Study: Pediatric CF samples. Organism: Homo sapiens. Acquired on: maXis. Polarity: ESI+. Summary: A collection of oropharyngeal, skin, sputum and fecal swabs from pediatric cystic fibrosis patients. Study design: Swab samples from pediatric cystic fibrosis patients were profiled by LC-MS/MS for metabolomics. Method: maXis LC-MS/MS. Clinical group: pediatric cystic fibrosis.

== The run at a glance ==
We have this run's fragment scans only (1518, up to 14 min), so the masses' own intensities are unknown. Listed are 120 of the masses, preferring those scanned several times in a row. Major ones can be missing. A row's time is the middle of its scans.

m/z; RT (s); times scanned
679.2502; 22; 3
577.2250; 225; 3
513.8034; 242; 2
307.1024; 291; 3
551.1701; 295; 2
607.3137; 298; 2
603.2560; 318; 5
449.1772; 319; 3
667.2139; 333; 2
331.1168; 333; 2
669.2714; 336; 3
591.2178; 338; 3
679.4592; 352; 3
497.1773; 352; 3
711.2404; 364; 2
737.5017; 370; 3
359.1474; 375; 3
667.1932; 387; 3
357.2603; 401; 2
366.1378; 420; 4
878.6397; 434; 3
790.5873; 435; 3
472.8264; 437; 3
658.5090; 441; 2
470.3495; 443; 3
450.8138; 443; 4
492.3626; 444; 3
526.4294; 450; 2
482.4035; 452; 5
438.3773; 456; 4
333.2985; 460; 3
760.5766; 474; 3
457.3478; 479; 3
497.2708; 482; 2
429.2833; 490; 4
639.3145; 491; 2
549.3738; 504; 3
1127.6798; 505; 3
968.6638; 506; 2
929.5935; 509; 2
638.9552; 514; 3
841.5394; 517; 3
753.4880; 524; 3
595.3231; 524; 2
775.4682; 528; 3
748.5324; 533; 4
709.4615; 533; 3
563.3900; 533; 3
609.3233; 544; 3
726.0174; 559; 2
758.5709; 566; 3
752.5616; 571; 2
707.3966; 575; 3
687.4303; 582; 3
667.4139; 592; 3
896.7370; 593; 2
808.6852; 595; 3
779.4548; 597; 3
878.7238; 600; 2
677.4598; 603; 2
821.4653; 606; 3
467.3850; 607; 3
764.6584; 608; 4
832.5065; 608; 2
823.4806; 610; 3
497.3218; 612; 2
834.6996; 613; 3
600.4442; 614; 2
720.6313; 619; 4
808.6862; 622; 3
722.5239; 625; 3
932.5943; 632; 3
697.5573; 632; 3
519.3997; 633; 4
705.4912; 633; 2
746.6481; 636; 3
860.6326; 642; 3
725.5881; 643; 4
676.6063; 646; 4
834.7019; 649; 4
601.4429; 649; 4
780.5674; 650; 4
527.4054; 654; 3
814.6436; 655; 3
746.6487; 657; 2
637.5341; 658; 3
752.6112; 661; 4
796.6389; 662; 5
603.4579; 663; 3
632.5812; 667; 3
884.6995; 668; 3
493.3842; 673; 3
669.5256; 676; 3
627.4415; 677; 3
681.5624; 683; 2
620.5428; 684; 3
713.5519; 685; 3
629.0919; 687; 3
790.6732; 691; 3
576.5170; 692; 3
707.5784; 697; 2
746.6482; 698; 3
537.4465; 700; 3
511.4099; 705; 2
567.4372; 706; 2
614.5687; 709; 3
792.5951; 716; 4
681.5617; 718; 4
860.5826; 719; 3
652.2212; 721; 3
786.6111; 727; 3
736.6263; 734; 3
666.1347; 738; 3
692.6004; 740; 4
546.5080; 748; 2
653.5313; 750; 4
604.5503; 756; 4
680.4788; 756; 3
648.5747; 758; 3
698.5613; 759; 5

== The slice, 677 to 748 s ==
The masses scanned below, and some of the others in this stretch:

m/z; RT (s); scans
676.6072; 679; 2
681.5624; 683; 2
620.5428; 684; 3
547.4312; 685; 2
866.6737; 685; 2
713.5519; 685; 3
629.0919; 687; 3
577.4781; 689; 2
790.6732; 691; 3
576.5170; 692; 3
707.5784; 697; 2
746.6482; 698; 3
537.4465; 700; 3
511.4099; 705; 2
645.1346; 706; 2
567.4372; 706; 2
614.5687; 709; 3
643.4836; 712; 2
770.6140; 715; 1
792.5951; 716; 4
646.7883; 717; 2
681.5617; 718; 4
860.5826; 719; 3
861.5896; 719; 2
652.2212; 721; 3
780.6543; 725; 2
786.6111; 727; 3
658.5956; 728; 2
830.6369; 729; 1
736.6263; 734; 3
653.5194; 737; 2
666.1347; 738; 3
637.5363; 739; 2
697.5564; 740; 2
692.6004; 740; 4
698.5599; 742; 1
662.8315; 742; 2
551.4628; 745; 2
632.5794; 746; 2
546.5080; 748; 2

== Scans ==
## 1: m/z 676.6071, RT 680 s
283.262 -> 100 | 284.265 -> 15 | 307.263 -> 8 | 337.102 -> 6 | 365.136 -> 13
Likely CCCCCCCCCCCCCCCC(=O)OCCOCCOCCOCCOCCOCCCCCCCCCCCCC or a close isomer (C39H78O7, [M+NH4]+). (p = 0.72).
Peaks:
  283.262 C18H35O2+
  307.263 C20H35O2+

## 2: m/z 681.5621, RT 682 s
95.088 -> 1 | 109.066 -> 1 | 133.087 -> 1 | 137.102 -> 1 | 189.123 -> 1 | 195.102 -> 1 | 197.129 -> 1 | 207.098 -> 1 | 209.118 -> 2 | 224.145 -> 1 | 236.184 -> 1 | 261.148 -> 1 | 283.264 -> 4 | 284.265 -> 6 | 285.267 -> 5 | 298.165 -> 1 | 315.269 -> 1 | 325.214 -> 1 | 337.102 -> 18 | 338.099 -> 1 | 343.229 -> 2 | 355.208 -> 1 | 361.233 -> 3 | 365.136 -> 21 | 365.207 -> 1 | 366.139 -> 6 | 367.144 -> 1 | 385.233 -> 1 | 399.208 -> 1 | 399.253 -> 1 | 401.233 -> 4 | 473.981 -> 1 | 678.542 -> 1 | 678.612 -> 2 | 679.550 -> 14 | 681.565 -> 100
Elutes with scan 1, and the two masses fit one molecule, C39H78O7, as [M+NH4]+ there and [M+Na]+ here. From this scan alone: Reads as inorganic or metal-containing ion. A better scan would help confirm this. (p = 0.78)

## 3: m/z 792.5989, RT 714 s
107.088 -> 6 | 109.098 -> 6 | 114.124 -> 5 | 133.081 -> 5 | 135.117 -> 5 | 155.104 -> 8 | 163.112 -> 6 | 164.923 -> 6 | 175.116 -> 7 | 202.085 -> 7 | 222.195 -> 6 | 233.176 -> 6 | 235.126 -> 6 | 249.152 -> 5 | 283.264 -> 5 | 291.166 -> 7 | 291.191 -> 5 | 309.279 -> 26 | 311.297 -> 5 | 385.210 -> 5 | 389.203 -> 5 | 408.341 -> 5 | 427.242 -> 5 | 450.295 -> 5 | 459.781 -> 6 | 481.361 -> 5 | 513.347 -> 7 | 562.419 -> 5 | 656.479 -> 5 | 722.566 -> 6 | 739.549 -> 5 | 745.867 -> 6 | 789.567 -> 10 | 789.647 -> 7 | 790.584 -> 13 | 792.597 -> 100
By mass alone: 163.112 C11H15O+, 135.117 C10H15+. No formula scored well. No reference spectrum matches.

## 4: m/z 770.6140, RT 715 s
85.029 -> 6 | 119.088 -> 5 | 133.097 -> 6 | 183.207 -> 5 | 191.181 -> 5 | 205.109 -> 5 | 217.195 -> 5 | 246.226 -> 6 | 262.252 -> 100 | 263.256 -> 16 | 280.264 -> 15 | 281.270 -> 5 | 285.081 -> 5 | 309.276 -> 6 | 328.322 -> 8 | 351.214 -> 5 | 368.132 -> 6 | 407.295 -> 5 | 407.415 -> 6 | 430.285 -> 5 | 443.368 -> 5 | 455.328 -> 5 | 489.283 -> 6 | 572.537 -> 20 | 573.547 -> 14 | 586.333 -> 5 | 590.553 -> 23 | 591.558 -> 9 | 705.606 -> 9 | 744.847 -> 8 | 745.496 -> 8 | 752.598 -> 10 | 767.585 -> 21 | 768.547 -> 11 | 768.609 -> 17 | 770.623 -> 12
Ion C44H84NO9+, likely [M+H]+ of C44H83NO9; structure open. (p = 0.90). Class: Sphingolipids.
Peaks:
  85.029 C4H5O2+
  217.195 C16H25+
  262.252 C18H32N+
  351.214 C20H31O5+
  407.295 C28H39O2+
  572.537 C38H70NO2+
  752.598 C44H82NO8+ (loss of H2O)

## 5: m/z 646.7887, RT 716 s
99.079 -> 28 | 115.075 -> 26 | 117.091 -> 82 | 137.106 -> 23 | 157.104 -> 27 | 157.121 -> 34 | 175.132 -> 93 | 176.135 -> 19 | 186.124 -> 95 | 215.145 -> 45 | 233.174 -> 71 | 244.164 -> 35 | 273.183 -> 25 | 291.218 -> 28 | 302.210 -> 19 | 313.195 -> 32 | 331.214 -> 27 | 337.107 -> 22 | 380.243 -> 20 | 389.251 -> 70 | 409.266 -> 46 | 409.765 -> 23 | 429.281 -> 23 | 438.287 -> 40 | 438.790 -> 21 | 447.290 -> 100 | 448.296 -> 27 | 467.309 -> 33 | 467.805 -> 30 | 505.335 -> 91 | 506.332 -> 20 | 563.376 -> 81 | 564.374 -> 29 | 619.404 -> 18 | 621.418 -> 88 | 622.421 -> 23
By mass alone: 117.091 C6H13O2+, 115.075 C6H11O2+. No formula scored well. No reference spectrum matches.

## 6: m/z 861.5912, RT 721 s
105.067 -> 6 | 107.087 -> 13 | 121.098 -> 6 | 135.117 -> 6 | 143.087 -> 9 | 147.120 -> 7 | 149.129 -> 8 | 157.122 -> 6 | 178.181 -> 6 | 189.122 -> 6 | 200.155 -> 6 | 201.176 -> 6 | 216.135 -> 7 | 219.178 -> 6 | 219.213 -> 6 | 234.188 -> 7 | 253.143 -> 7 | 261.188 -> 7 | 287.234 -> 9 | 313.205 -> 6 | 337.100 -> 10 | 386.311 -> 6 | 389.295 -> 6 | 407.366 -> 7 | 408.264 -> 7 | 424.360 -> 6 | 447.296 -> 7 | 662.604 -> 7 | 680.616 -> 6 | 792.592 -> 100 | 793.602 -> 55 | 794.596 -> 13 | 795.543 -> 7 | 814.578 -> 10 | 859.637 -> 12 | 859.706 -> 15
Best ion formula, uncertain: C46H85O14+. (p = 0.58).
Peaks:
  135.117 C10H15+
  157.122 C9H17O2+
  253.143 C14H21O4+
  407.366 C30H47+
  447.296 C23H43O8+
  795.543 C41H79O14+ (loss of C5H6)

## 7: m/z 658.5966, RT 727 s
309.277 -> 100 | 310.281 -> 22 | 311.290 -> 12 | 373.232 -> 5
Best ion formula, uncertain: C39H80NO6+. (p = 0.59).
Peaks:
  309.277 C20H37O2+
Chance of each structure for C39H76O6 [M+NH4]+:
  CCCCCCCCC=CCCCCCCCC(=O)OCCOCCOCCOCCOCCCCCCCCCCCCC (in silico), p=15%
  not listed, p=85%

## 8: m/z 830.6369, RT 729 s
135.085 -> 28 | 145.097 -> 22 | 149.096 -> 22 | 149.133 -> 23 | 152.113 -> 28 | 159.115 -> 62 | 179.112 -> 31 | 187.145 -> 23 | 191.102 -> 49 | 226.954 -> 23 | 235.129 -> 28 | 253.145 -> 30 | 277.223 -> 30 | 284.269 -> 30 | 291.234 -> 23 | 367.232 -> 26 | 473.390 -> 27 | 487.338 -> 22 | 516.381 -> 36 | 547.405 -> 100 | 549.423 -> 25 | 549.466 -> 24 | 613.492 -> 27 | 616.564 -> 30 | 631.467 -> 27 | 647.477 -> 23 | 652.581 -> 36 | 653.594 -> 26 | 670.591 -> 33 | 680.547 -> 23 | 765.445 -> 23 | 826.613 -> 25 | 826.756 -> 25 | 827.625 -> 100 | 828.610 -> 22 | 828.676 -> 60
By mass alone: 149.096 C10H13O+, 145.097 C6H13N2O2+. No formula scored well. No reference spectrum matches.

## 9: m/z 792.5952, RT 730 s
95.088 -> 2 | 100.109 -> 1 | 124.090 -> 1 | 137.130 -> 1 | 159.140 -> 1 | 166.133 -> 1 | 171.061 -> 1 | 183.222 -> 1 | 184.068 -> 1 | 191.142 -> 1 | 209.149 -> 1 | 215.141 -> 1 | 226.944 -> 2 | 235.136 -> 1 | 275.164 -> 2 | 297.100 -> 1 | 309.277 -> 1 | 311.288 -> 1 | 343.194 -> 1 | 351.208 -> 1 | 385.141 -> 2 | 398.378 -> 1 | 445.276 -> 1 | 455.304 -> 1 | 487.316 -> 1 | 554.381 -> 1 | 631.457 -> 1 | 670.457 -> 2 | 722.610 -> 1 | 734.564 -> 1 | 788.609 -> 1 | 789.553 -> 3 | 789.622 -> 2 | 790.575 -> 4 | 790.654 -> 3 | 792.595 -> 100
This mass peaks at the same time as that of scan 4, and together they fit one molecule, C44H83NO9, as [M+H]+ there and [M+Na]+ here. So this ion is probably C44H83NNaO9+.

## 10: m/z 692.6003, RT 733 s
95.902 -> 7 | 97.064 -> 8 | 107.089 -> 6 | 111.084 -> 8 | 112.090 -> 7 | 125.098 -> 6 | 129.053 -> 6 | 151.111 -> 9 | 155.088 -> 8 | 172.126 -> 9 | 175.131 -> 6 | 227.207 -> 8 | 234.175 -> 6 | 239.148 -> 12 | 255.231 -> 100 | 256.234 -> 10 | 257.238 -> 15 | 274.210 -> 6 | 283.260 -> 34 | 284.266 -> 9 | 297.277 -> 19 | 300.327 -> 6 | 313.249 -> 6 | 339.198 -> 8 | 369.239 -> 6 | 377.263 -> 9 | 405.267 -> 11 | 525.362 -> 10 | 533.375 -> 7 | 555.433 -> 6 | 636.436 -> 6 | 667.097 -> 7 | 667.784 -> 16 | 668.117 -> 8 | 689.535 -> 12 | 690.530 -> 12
By mass alone: 151.111 C10H15O+. No formula scored well. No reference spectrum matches.

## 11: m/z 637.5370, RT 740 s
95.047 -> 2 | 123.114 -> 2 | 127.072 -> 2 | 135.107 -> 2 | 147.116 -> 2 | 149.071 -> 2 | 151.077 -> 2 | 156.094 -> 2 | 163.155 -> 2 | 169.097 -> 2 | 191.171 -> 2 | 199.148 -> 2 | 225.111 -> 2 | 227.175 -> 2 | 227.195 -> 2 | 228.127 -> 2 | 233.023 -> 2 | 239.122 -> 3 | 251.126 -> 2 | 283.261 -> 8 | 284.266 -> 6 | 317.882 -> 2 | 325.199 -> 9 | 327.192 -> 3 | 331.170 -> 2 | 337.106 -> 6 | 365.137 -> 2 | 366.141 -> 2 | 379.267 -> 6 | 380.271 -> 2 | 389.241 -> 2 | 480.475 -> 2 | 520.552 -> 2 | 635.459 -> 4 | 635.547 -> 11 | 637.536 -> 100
Best ion formula, uncertain: C39H73O6+. A better scan would help confirm this.

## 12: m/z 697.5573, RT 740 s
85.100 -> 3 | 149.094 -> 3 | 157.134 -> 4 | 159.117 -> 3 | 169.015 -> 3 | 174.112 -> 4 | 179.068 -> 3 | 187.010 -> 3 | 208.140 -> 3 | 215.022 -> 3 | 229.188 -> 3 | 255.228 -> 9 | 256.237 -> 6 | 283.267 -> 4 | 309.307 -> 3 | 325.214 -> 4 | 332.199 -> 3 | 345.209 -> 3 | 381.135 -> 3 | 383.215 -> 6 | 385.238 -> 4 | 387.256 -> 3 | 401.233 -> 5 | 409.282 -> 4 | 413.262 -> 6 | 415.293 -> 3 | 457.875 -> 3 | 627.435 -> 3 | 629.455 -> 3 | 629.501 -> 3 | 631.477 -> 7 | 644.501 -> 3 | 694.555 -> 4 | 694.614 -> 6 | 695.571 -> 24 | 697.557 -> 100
By mass alone: 174.112 C8H16NO3+, 159.117 C12H15+, 85.100 C6H13+. No formula scored well. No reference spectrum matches.

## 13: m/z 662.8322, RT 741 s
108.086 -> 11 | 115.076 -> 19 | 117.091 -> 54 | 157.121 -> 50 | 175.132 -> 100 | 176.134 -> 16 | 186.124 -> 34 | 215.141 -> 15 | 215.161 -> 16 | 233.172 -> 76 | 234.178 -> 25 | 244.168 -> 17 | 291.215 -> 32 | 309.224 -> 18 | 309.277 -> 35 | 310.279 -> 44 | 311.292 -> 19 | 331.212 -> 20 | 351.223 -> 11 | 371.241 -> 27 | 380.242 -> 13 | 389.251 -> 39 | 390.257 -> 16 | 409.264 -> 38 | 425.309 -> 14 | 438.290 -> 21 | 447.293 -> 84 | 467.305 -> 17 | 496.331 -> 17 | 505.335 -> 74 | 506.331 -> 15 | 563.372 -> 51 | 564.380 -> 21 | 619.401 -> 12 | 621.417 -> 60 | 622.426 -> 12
By mass alone: 117.091 C6H13O2+. No formula scored well. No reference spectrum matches.

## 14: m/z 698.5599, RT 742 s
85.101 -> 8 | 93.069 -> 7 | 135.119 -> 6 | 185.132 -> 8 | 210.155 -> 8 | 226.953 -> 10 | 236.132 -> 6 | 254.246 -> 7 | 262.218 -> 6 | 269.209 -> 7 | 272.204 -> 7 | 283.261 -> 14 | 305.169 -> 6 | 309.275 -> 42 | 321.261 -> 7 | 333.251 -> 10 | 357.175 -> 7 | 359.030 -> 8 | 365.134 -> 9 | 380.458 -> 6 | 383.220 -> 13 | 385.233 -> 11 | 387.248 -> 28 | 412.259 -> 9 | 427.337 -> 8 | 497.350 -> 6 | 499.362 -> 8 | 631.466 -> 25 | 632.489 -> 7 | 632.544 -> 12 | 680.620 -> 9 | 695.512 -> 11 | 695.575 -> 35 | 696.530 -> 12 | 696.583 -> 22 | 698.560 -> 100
By mass alone: 93.069 C7H9+, 85.101 C6H13+. No formula scored well. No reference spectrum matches.

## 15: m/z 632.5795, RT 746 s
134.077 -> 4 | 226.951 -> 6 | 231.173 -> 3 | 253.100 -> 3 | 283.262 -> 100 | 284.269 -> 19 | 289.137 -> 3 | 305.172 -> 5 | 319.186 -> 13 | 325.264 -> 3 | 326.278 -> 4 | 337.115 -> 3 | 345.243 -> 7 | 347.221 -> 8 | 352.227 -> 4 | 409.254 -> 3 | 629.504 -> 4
[M+NH4]+ of C37H74O6; a weak lead is CCCCCCCCCCCCCCCC(=O)OCCOCCOCCOCCOCCCCCCCCCCCCC or something close to it. (p = 0.51). Class: Fatty Acyls. A better scan would help confirm this.
Peaks:
  283.262 C18H35O2+
Chance of each structure for C37H74O6 [M+NH4]+:
  CCCCCCCCCCCCCCCC(=O)OCCOCCOCCOCCOCCCCCCCCCCCCC, p=36%
  not listed, p=64%

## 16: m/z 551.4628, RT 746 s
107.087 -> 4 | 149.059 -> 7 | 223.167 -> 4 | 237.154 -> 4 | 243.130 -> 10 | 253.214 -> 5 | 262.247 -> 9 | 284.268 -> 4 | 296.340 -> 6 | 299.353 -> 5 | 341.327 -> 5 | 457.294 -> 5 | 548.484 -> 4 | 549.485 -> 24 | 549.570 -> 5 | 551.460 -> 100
Best ion formula, uncertain: C32H64NaO5+. This ion alone may not settle the call.

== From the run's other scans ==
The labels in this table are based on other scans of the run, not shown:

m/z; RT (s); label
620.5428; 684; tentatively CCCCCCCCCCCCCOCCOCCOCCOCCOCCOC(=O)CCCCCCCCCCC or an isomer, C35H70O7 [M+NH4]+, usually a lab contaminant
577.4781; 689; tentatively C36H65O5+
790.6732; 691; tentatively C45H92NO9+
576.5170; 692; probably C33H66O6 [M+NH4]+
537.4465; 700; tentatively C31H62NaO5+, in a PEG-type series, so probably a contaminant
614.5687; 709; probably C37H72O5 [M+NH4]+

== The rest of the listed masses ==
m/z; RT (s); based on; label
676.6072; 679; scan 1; likely CCCCCCCCCCCCCCCC(=O)OCCOCCOCCOCCOCCOCCCCCCCCCCCCC or an isomer, C39H78O7 [M+NH4]+, usually a lab contaminant
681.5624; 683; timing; probably [M+Na]+ of the molecule that gives 676.6072 (C39H78O7), usually a lab contaminant
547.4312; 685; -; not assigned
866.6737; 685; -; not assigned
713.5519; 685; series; probably a PEG-type polymer or detergent, one of a series 44.026 Da apart in neutral mass
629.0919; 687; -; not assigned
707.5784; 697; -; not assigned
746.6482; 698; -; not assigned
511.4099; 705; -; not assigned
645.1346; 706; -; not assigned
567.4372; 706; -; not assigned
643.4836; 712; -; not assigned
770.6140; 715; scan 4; probably C44H83NO9 [M+H]+
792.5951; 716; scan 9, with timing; probably [M+Na]+ of the molecule that gives 770.6140 (C44H83NO9)
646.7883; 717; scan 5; not assigned
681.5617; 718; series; probably a PEG-type polymer or detergent, one of a series 44.026 Da apart in neutral mass
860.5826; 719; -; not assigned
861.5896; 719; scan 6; tentatively C46H85O14+
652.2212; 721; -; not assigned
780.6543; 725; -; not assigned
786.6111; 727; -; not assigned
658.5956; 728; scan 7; tentatively C39H80NO6+
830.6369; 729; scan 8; not assigned
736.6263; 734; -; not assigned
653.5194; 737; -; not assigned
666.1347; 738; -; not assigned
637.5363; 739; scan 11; tentatively C39H73O6+, in a PEG-type series, so probably a contaminant
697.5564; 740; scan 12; not assigned
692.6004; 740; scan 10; not assigned
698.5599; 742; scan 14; not assigned
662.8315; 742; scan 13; not assigned
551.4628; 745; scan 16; tentatively C32H64NaO5+
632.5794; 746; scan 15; tentatively CCCCCCCCCCCCCCCC(=O)OCCOCCOCCOCCOCCCCCCCCCCCCC or an isomer, C37H74O6 [M+NH4]+, usually a lab contaminant
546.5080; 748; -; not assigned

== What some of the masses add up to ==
- At 679 s, 2 masses probably come from one molecule, likely CCCCCCCCCCCCCCCC(=O)OCCOCCOCCOCCOCCOCCCCCCCCCCCCC or an isomer (C39H78O7), usually a lab contaminant: 676.6072 [M+NH4]+ and 681.5624 [M+Na]+.
- At 715 s, 2 masses probably come from one molecule, C44H83NO9: 770.6140 [M+H]+ and 792.5951 [M+Na]+.